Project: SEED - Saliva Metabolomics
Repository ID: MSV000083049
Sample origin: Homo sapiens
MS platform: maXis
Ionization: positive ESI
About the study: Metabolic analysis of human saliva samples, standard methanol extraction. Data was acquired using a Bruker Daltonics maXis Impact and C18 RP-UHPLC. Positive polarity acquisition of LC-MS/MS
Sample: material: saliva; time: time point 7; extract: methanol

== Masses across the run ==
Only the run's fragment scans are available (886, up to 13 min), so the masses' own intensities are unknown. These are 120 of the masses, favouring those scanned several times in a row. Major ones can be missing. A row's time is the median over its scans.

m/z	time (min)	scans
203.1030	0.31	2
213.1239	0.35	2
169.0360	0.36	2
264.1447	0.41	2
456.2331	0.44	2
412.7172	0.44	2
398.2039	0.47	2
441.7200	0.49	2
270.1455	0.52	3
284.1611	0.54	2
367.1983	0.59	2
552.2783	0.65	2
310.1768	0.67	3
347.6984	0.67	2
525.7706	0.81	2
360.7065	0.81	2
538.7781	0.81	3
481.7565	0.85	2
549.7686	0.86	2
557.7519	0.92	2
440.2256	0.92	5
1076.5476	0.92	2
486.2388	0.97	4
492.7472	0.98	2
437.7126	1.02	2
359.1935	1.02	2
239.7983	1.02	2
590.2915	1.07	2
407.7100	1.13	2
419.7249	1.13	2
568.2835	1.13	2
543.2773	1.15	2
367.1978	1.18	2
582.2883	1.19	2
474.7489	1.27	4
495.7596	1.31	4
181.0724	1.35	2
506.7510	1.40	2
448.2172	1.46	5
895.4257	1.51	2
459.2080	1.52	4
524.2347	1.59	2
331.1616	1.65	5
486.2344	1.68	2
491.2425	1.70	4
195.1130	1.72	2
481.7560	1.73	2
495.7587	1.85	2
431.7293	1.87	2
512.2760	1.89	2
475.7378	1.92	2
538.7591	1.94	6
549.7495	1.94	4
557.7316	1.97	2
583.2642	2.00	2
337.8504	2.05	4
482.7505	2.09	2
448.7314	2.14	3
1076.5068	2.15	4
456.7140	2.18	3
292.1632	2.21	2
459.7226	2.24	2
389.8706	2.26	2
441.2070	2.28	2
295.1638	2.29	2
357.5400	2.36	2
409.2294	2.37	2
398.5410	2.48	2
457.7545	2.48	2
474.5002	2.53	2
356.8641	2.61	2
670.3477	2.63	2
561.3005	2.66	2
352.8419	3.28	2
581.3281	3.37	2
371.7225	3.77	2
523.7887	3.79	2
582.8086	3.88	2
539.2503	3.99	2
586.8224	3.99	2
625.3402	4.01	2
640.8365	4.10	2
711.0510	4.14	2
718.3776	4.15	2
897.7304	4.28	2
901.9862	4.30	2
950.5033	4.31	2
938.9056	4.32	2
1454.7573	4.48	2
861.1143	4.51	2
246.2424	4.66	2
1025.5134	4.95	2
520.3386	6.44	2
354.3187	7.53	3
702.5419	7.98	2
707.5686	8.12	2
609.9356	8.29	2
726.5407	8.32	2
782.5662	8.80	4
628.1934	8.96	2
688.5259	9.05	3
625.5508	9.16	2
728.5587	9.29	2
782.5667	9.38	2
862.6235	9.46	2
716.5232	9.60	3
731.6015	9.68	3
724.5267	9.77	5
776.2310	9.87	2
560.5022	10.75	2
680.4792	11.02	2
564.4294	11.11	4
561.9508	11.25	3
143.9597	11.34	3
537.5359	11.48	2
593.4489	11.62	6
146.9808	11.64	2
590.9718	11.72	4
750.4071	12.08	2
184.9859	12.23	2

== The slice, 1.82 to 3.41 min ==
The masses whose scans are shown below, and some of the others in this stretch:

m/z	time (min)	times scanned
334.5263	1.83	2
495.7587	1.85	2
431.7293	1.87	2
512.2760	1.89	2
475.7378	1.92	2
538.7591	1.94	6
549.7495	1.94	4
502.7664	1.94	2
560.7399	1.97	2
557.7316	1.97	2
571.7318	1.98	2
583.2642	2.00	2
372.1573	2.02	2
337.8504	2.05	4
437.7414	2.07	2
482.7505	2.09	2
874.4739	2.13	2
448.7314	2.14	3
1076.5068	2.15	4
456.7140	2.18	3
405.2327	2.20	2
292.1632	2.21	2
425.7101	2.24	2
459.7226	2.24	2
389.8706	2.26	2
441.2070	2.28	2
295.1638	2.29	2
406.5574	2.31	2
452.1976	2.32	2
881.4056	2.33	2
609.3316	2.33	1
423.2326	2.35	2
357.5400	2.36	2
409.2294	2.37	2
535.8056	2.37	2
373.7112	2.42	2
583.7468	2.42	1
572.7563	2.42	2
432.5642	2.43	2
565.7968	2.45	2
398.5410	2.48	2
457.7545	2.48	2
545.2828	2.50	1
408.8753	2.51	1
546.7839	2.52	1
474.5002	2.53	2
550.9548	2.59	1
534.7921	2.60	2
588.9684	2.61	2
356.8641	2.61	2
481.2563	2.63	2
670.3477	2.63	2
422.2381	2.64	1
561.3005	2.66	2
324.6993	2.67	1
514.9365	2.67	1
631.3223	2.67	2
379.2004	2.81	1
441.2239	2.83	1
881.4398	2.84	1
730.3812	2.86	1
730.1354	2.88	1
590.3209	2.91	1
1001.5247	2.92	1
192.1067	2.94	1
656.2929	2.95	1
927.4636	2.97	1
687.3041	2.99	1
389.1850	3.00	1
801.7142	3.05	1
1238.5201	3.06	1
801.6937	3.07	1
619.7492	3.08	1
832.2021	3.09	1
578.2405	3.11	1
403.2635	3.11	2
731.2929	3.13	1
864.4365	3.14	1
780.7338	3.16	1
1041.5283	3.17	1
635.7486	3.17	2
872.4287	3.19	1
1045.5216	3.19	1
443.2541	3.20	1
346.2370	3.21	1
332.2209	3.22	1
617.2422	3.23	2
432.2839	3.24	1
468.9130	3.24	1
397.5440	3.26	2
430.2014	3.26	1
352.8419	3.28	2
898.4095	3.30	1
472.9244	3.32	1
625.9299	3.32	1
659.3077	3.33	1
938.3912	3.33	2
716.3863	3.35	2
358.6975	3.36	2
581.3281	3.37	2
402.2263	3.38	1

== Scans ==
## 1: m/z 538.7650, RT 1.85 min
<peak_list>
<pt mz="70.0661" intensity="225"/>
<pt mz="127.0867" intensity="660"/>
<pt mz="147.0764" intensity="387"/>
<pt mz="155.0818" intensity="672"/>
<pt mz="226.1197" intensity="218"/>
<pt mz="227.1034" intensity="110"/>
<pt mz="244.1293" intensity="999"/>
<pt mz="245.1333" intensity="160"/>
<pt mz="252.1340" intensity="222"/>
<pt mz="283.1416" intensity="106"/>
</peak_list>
Small ions: 70.0661 C4H8N+. Possible markers: 70.0661 (proline immonium). No confident formula. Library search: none.

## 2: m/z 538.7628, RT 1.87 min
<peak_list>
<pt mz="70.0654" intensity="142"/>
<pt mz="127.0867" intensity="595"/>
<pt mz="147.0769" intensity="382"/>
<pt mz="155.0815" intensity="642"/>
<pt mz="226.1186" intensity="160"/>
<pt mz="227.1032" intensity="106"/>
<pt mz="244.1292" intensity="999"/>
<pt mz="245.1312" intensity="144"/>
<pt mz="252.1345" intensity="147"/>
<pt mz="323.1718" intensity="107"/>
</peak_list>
Small ions: 70.0654 C4H8N+. No confident formula. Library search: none.

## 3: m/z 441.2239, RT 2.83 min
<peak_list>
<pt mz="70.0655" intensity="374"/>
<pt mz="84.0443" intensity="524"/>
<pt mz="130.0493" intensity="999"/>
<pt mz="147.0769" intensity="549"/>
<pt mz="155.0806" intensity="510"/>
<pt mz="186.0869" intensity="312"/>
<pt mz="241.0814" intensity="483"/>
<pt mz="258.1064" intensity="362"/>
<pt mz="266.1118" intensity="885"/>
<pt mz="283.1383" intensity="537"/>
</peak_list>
Small ions: 70.0655 C4H8N+. Possible markers: 70.0655 (proline immonium). No confident formula. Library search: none.

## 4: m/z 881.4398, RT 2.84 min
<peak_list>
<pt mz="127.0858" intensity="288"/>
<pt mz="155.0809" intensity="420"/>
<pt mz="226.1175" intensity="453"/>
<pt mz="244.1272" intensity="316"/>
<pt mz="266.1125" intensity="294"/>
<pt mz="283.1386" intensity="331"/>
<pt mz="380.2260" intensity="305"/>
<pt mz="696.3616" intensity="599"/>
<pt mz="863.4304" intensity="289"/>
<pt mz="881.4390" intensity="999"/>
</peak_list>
Mass differences fit H2O to 863.4304. No confident formula. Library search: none.

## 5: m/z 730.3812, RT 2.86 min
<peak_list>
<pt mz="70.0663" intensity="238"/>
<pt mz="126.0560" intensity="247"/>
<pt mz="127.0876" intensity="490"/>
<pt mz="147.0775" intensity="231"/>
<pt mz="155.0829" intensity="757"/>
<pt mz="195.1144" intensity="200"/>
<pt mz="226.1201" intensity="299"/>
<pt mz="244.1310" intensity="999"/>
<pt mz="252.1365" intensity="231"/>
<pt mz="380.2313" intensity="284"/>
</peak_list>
Small ions: 70.0663 C4H8N+. Possible markers: 70.0663 (proline immonium). No confident formula. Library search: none.

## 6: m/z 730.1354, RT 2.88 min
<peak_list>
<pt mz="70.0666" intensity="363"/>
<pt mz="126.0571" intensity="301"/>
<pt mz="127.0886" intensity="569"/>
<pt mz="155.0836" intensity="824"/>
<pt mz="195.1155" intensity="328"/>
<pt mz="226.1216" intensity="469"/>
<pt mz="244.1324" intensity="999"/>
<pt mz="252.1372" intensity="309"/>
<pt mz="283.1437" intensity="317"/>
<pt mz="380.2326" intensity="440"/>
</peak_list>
Small ions: 70.0666 C4H8N+. Possible markers: 70.0666 (proline immonium). No confident formula. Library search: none.

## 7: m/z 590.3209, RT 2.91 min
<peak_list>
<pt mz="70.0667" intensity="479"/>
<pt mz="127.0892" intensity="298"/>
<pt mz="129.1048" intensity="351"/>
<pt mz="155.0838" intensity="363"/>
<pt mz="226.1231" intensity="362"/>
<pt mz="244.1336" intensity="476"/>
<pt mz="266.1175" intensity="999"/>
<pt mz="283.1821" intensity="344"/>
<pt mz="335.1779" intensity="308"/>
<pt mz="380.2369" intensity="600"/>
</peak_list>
Small ions: 70.0667 C4H8N+. Possible markers: 70.0667 (proline immonium). No confident formula. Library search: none.

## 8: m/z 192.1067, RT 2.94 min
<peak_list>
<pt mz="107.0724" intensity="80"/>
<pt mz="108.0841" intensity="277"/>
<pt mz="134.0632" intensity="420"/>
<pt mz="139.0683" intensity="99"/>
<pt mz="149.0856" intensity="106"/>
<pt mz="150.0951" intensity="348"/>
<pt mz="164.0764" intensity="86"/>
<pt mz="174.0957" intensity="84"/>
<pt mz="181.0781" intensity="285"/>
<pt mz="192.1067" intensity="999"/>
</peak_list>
Mass differences fit H2O to 174.0957, C2H4 to 164.0764, C2H2O to 150.0951. No confident formula. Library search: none.

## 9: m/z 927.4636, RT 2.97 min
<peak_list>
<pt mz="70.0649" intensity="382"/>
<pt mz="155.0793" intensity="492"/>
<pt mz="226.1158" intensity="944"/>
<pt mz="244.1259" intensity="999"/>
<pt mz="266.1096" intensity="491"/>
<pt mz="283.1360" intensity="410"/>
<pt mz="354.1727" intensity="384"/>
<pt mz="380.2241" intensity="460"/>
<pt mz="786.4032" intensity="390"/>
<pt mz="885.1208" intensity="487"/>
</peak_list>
Small ions: 70.0649 C4H8N+. Possible markers: 70.0649 (proline immonium). No confident formula. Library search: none.

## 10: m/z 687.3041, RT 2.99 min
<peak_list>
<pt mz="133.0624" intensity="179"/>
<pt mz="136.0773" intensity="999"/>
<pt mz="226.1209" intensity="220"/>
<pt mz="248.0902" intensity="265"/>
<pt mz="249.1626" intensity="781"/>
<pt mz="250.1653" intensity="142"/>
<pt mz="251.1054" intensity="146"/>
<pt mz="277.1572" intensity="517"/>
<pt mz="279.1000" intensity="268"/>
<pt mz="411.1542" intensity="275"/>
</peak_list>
C32H43N6O11+; most likely C32H42N6O11 as [M+H]+. No structure assigned. This scan alone may not settle the call.
Peak formulas, by exact mass: 136.0773 = C8H10NO+; 133.0624 = C4H9N2O3+

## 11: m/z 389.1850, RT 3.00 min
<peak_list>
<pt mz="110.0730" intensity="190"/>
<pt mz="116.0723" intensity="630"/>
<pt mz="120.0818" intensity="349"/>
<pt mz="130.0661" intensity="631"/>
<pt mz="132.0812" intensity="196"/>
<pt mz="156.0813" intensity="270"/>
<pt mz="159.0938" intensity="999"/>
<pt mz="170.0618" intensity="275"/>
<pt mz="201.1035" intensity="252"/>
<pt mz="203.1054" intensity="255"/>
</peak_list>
Composition C19H25N4O5+; not identified further.
Peak formulas, by exact mass: 201.1035 = C12H13N2O+; 170.0618 = C11H8NO+; 156.0813 = C11H10N+; 132.0812 = C9H10N+; 130.0661 = C9H8N+; 120.0818 = C8H10N+; 116.0723 = C5H10NO2+

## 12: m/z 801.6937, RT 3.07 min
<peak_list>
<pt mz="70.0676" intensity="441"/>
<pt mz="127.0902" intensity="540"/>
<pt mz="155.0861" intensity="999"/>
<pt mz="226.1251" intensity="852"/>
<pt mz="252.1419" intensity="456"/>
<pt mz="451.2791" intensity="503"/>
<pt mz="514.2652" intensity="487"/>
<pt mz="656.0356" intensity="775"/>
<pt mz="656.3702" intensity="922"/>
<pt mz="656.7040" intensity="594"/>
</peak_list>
No confident formula. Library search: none.

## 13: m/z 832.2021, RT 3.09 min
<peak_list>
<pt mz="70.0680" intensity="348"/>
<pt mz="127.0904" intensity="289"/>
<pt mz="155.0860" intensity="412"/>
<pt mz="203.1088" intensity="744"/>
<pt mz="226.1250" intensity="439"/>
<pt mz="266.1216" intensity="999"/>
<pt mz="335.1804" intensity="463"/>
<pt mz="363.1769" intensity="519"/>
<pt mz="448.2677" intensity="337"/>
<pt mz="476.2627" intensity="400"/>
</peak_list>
No confident formula. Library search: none.

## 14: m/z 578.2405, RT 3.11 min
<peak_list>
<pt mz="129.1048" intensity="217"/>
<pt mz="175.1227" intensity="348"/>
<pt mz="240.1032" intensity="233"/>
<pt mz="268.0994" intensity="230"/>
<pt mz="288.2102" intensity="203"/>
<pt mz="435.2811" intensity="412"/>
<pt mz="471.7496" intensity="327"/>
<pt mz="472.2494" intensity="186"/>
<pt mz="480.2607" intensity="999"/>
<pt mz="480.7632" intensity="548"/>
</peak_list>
Mass differences fit H3PO4 to 480.2607. No confident formula. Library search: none.

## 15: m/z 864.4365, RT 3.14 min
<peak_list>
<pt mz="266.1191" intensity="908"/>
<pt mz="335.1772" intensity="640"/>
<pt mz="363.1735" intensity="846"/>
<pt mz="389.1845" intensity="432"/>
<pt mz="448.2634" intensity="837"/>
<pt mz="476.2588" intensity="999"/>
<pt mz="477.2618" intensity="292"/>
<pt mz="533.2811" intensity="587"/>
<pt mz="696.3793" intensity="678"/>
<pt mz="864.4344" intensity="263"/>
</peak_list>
No confident formula. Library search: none.

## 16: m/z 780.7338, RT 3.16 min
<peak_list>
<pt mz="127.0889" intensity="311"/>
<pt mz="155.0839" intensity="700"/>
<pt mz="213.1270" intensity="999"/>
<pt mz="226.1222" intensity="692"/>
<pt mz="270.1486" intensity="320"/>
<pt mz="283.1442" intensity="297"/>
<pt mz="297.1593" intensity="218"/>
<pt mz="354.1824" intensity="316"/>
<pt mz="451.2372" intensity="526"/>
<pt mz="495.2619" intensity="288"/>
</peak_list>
No confident formula. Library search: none.

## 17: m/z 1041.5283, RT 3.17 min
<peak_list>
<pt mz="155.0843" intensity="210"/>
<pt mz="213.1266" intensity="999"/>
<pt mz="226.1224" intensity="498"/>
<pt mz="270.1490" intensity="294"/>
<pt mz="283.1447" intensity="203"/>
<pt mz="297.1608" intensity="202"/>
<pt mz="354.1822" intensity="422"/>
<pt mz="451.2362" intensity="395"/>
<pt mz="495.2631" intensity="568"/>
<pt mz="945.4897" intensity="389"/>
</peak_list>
No confident formula. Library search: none.

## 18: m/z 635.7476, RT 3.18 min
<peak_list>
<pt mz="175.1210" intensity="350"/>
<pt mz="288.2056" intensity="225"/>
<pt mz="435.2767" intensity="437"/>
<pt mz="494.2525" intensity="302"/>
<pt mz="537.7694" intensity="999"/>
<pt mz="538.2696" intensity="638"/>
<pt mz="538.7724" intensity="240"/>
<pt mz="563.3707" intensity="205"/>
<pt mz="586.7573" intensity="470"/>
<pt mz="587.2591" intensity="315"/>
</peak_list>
Mass differences fit H3PO4 to 537.7694. No confident formula. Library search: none.

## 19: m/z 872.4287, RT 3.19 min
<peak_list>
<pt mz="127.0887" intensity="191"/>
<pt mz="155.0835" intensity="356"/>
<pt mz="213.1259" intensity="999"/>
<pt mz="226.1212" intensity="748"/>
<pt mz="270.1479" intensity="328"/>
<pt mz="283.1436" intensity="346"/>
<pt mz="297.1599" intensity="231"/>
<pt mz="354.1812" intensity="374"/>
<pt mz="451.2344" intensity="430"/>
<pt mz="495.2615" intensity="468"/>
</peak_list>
No confident formula. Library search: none.

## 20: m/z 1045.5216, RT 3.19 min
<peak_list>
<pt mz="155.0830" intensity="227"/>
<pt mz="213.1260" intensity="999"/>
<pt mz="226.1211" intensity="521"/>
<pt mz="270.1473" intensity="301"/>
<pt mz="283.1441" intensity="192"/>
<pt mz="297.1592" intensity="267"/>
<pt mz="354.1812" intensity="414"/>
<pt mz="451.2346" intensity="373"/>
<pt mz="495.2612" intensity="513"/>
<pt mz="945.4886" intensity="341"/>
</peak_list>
No confident formula. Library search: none.

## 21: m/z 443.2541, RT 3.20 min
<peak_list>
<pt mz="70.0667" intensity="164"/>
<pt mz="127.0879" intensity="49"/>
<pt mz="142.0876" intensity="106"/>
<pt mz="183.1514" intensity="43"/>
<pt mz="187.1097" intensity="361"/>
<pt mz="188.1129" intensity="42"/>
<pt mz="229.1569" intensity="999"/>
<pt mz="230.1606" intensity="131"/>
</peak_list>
C20H35N4O7+; most likely C20H34N4O7 as [M+H]+. No structure assigned. This scan alone may not settle the call.
Peak formulas, by exact mass: 187.1097 = C8H15N2O3+; 183.1514 = C10H19N2O+; 142.0876 = C7H12NO2+; 127.0879 = C6H11N2O+; 70.0667 = C4H8N+

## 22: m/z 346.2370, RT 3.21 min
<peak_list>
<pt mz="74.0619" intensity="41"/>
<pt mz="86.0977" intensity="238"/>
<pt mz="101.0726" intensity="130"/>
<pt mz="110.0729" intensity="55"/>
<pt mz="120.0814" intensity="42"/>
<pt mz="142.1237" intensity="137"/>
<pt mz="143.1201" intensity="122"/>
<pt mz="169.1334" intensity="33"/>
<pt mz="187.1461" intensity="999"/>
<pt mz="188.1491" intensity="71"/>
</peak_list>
C16H32N3O5+; most likely C16H31N3O5 as [M+H]+. No structure assigned.
Peak formulas, by exact mass: 187.1461 = C9H19N2O2+; 142.1237 = C8H16NO+; 120.0814 = C8H10N+; 101.0726 = C4H9N2O+; 86.0977 = C5H12N+
Chance of each structure for C16H31N3O5 [M+H]+: Thr-Ile-Leu, CCC(C)C(NC(=O)C(N)C(C)O)C(=O)NC(CC(C)C)C(=O)O: 10%; Thr-Ile-Ile, CCC(C)C(NC(=O)C(NC(=O)C(N)C(C)O)C(C)CC)C(=O)O: 8%; Thr-Leu-Ile, CCC(C)C(NC(=O)C(CC(C)C)NC(=O)C(N)C(C)O)C(=O)O: 5%; Thr-Leu-Leu, CC(C)CC(NC(=O)C(CC(C)C)NC(=O)C(N)C(C)O)C(=O)O: 4%; other: 73%

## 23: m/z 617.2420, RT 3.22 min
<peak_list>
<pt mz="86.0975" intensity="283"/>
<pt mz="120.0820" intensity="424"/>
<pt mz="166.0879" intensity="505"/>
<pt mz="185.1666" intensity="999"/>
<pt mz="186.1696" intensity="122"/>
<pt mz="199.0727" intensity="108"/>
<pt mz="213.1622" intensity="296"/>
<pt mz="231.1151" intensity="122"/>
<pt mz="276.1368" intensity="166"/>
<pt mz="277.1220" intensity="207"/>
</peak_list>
Small ions: 86.0975 C5H12N+. Possible markers: 86.0975 (leucine or isoleucine immonium). No confident formula. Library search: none.

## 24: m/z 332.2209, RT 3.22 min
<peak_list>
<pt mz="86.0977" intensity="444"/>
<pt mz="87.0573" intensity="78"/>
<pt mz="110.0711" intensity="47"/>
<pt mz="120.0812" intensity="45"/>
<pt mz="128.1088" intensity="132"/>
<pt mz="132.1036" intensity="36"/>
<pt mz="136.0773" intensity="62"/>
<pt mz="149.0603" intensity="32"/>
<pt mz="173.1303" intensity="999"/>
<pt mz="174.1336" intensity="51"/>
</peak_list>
C15H30N3O5+; most likely C15H29N3O5 as [M+H]+. No structure assigned. Class: Carboxylic acids and derivatives.
Peak formulas, by exact mass: 173.1303 = C8H17N2O2+; 136.0773 = C8H10NO+; 128.1088 = C7H14NO+; 120.0812 = C8H10N+; 110.0711 = C5H8N3+; 86.0977 = C5H12N+
Chance of each structure for C15H29N3O5 [M+H]+: Ser-Ile-Ile, CCC(C)C(NC(=O)C(NC(=O)C(N)CO)C(C)CC)C(=O)O: 16%; Ser-Ile-Leu, CCC(C)C(NC(=O)C(N)CO)C(=O)NC(CC(C)C)C(=O)O: 10%; Ser-Leu-Leu, CC(C)CC(NC(=O)C(CC(C)C)NC(=O)C(N)CO)C(=O)O: 4%; Ser-Leu-Ile, CCC(C)C(NC(=O)C(CC(C)C)NC(=O)C(N)CO)C(=O)O: 4%; other: 66%

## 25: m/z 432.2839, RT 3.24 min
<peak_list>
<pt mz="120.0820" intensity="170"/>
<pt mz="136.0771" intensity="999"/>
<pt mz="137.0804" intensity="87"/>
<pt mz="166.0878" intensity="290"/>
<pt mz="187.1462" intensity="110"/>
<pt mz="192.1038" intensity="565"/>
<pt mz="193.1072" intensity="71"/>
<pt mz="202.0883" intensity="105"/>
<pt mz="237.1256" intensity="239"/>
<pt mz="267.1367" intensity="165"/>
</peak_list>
Best ion formula, uncertain: C18H42NO10+. This scan alone may not settle the call.
Peak formulas, by exact mass: 237.1256 = C17H17O+; 202.0883 = C12H12NO2+; 192.1038 = C11H14NO2+; 166.0878 = C9H12NO2+; 136.0771 = C8H10NO+; 120.0820 = C8H10N+

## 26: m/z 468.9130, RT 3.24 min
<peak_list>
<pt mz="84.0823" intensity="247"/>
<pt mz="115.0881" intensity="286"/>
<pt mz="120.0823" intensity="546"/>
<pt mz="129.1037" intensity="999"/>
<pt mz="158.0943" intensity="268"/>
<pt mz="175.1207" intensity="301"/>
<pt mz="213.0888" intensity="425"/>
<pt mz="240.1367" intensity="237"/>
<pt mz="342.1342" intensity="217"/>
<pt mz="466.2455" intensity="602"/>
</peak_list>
Small ions: 129.1037 C6H13N2O+, 115.0881 C5H11N2O+, 84.0823 C5H10N+. Possible markers: 84.0823 (lysine or pipecolate immonium). No confident formula. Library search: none.

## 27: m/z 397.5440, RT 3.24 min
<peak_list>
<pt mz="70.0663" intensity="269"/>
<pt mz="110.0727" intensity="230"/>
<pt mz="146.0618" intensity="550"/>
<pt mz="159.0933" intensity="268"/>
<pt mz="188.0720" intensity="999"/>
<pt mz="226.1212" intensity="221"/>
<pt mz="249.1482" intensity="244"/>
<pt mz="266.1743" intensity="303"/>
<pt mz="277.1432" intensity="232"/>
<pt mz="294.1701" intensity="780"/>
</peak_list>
Small ions: 70.0663 C4H8N+. Possible markers: 70.0663 (proline immonium). No confident formula. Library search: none.

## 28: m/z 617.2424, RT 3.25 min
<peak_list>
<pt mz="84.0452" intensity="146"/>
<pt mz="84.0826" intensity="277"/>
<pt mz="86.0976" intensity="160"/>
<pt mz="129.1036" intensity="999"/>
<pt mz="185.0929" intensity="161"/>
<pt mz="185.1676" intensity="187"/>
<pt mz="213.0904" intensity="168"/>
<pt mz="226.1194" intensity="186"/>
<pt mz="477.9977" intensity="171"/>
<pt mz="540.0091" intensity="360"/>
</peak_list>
Small ions: 129.1036 C6H13N2O+, 86.0976 C5H12N+, 84.0452 C4H6NO+. Possible markers: 86.0976 (leucine or isoleucine immonium). No confident formula. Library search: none.

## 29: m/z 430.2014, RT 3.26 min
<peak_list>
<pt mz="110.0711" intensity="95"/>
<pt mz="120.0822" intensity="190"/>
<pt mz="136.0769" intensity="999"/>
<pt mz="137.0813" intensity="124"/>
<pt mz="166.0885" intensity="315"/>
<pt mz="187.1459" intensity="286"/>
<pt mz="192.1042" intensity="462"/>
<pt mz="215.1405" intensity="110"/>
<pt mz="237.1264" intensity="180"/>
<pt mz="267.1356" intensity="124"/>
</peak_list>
Tentatively Tyr-Thr-Phe, CC(O)C(NC(=O)C(N)Cc1ccc(O)cc1)C(=O)NC(Cc1ccccc1)C(=O)O or a related isomer (C22H27N3O6, [M+H]+). This scan alone may not settle the call.
Peak formulas, by exact mass: 267.1356 = C13H19N2O4+; 215.1405 = C10H19N2O3+; 187.1459 = C9H19N2O2+; 136.0769 = C8H10NO+; 120.0822 = C8H10N+; 110.0711 = C5H8N3+

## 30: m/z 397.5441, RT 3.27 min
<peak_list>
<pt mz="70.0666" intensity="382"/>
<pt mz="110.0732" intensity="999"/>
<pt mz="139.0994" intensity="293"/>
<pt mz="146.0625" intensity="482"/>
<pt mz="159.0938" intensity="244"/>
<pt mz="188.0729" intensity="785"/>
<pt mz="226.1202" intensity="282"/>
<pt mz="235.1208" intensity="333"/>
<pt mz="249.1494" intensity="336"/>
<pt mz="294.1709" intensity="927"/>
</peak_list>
Small ions: 70.0666 C4H8N+. Possible markers: 70.0666 (proline immonium). No confident formula. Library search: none.

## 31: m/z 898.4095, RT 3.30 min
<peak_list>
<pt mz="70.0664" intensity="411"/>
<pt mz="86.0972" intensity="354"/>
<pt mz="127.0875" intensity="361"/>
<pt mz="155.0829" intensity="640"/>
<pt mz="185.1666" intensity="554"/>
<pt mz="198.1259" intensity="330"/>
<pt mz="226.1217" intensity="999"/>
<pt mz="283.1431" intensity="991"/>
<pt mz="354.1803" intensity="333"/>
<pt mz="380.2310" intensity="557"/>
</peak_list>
Small ions: 86.0972 C5H12N+, 70.0664 C4H8N+. Possible markers: 86.0972 (leucine or isoleucine immonium), 70.0664 (proline immonium). No confident formula. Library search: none.

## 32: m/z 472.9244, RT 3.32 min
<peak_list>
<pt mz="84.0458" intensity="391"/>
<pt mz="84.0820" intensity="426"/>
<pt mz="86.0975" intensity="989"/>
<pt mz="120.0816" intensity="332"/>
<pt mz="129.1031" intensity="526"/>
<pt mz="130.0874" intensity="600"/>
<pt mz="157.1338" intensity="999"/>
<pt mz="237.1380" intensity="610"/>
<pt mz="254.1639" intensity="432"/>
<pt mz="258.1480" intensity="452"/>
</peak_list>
Small ions: 120.0816 C8H10N+, 86.0975 C5H12N+, 84.0820 C5H10N+, 84.0458 C4H6NO+. Possible markers: 120.0816 (phenylalanine immonium), 86.0975 (leucine or isoleucine immonium), 84.0820 (lysine or pipecolate immonium). No confident formula. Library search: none.

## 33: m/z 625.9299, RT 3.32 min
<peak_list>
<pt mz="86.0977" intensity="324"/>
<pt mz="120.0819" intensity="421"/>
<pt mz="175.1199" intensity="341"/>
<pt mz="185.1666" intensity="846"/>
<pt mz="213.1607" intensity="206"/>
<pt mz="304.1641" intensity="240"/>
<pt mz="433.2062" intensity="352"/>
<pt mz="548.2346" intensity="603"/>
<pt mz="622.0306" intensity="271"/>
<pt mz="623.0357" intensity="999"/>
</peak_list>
Small ions: 86.0977 C5H12N+. Possible markers: 86.0977 (leucine or isoleucine immonium). No confident formula. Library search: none.

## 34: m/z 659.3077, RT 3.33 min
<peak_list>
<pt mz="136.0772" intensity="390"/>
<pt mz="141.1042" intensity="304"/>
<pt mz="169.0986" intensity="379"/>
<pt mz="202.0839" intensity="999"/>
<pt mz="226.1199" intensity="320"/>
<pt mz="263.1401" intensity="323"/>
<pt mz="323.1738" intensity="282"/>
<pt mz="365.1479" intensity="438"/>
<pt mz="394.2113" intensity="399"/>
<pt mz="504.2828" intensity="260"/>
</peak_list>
C31H43N6O10+; most likely C31H42N6O10 as [M+H]+. No structure assigned.
Peak formulas, by exact mass: 263.1401 = C14H19N2O3+; 226.1199 = C10H16N3O3+; 169.0986 = C8H13N2O2+; 136.0772 = C8H10NO+
Chance of each structure for C31H42N6O10 [M+H]+: CC(C)CC(NC(=O)C(Cc1ccc(O)cc1)NC(=O)C(CC(N)=O)NC(=O)C(N)CO)C(=O)NC(Cc1ccc(O)cc1)C(=O)O (in silico): 11%; other: 89%

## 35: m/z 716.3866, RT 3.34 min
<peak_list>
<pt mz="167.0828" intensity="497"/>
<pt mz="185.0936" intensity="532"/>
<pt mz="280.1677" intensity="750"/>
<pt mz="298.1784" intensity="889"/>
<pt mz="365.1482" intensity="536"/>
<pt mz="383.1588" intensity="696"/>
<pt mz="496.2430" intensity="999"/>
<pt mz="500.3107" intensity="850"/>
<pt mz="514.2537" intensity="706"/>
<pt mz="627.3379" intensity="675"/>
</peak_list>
C31H54N7O12+; most likely C31H53N7O12 as [M+H]+. No structure assigned.
Peak formulas, by exact mass: 627.3379 = C28H47N6O10+; 514.2537 = C22H36N5O9+; 185.0936 = C8H13N2O3+; 167.0828 = C8H11N2O2+

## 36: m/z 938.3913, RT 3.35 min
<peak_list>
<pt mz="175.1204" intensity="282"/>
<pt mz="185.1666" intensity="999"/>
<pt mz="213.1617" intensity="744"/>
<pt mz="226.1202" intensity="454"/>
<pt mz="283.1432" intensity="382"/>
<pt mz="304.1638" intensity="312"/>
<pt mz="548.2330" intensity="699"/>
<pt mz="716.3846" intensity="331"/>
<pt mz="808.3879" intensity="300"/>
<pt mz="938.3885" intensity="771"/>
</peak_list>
No confident formula. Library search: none.

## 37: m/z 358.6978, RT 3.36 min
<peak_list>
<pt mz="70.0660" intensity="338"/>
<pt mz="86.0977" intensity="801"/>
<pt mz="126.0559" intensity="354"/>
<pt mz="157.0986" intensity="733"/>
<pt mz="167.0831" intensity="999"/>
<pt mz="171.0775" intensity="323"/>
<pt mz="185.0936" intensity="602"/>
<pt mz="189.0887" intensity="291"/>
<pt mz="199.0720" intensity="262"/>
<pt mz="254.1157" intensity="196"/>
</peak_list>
Small ions: 86.0977 C5H12N+, 70.0660 C4H8N+. Possible markers: 86.0977 (leucine or isoleucine immonium), 70.0660 (proline immonium). No confident formula. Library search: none.

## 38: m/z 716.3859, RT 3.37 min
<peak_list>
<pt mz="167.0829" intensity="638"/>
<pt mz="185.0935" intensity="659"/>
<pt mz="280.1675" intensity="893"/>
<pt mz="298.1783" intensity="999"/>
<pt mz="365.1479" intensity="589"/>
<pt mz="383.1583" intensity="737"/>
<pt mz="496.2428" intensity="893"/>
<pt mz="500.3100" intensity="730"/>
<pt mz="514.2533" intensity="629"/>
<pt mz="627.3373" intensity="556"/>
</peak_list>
C31H54N7O12+; most likely C31H53N7O12 as [M+H]+. No structure assigned.
Peak formulas, by exact mass: 627.3373 = C28H47N6O10+; 514.2533 = C22H36N5O9+; 185.0935 = C8H13N2O3+; 167.0829 = C8H11N2O2+

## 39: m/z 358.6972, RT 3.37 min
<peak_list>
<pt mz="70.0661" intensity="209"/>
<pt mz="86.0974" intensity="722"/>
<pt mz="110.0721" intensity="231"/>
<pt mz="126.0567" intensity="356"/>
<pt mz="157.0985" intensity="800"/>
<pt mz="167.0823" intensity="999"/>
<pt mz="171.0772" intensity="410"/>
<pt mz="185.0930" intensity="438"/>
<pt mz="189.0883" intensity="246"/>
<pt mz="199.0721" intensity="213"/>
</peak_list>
Small ions: 126.0567 C6H8NO2+, 86.0974 C5H12N+, 70.0661 C4H8N+. Possible markers: 86.0974 (leucine or isoleucine immonium), 70.0661 (proline immonium). No confident formula. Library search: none.

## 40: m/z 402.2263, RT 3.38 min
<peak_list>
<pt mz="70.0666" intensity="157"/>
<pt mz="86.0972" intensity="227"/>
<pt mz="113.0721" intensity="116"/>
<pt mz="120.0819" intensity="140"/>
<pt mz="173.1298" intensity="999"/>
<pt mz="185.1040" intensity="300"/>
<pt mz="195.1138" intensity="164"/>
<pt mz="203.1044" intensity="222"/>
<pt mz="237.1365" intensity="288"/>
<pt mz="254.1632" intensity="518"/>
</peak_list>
Small ions: 113.0721 C5H9N2O+, 86.0972 C5H12N+, 70.0666 C4H8N+. Possible markers: 86.0972 (leucine or isoleucine immonium), 70.0666 (proline immonium). No confident formula. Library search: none.

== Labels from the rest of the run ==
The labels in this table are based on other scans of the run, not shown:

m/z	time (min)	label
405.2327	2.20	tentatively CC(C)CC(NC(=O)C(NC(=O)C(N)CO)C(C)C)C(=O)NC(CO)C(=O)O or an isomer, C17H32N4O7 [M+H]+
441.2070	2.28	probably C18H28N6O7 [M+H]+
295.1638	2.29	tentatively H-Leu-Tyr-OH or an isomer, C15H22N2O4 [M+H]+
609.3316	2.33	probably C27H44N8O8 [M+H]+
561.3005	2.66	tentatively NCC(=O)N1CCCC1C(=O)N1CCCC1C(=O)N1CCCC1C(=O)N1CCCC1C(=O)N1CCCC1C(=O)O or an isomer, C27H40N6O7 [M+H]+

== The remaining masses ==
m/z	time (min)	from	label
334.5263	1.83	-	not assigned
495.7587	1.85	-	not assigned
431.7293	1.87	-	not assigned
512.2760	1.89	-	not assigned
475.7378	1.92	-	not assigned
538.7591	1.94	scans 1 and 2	not assigned
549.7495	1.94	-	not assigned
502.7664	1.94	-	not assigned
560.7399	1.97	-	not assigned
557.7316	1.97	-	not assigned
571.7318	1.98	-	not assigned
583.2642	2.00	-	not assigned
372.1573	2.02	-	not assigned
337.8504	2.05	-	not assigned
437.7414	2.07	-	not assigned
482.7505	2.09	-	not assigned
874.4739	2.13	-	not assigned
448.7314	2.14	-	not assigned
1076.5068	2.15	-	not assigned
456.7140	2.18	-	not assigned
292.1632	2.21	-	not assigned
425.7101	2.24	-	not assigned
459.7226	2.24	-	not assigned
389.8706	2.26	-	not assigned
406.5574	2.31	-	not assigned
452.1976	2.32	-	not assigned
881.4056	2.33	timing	probably [2M+H]+ of the molecule that gives 441.2070 (C18H28N6O7)
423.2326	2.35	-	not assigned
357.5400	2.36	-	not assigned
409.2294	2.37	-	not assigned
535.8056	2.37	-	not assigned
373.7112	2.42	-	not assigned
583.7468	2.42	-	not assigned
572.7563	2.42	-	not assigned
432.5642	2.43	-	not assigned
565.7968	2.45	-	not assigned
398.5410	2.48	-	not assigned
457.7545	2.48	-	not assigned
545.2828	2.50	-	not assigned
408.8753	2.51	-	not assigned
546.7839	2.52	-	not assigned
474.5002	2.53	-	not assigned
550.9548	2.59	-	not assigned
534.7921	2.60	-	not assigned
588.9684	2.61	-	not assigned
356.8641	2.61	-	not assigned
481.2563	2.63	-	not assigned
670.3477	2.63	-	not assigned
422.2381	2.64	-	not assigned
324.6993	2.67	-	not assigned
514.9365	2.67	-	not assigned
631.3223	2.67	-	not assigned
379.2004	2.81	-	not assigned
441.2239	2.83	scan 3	not assigned
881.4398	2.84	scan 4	not assigned
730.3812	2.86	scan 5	not assigned
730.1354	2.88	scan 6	not assigned
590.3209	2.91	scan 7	not assigned
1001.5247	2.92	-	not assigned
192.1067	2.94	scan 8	not assigned
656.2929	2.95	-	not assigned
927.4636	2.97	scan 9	not assigned
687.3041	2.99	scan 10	probably C32H42N6O11 [M+H]+
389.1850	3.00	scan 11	C19H25N4O5+
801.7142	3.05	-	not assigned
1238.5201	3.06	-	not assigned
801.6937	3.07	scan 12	not assigned
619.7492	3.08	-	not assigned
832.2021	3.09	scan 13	not assigned
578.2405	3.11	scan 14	not assigned
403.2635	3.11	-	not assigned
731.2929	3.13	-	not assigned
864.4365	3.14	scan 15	not assigned
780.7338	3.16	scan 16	not assigned
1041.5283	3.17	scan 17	not assigned
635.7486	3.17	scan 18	not assigned
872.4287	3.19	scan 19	not assigned
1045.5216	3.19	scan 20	not assigned
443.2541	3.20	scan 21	probably C20H34N4O7 [M+H]+
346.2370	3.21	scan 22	probably C16H31N3O5 [M+H]+
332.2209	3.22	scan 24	probably C15H29N3O5 [M+H]+
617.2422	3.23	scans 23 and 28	not assigned
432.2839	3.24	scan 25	tentatively C18H42NO10+
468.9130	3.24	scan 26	not assigned
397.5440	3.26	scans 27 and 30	not assigned
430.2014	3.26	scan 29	tentatively Tyr-Thr-Phe or an isomer, C22H27N3O6 [M+H]+
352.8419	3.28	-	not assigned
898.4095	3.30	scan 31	not assigned
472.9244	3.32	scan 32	not assigned
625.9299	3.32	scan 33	not assigned
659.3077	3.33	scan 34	probably C31H42N6O10 [M+H]+
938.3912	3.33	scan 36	not assigned
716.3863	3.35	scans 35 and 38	probably C31H53N7O12 [M+H]+
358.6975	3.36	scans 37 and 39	not assigned
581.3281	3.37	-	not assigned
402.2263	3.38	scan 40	not assigned

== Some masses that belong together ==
- At 2.28 min, 2 masses probably come from one molecule, C18H28N6O7: 441.2070 [M+H]+ and 881.4056 [2M+H]+.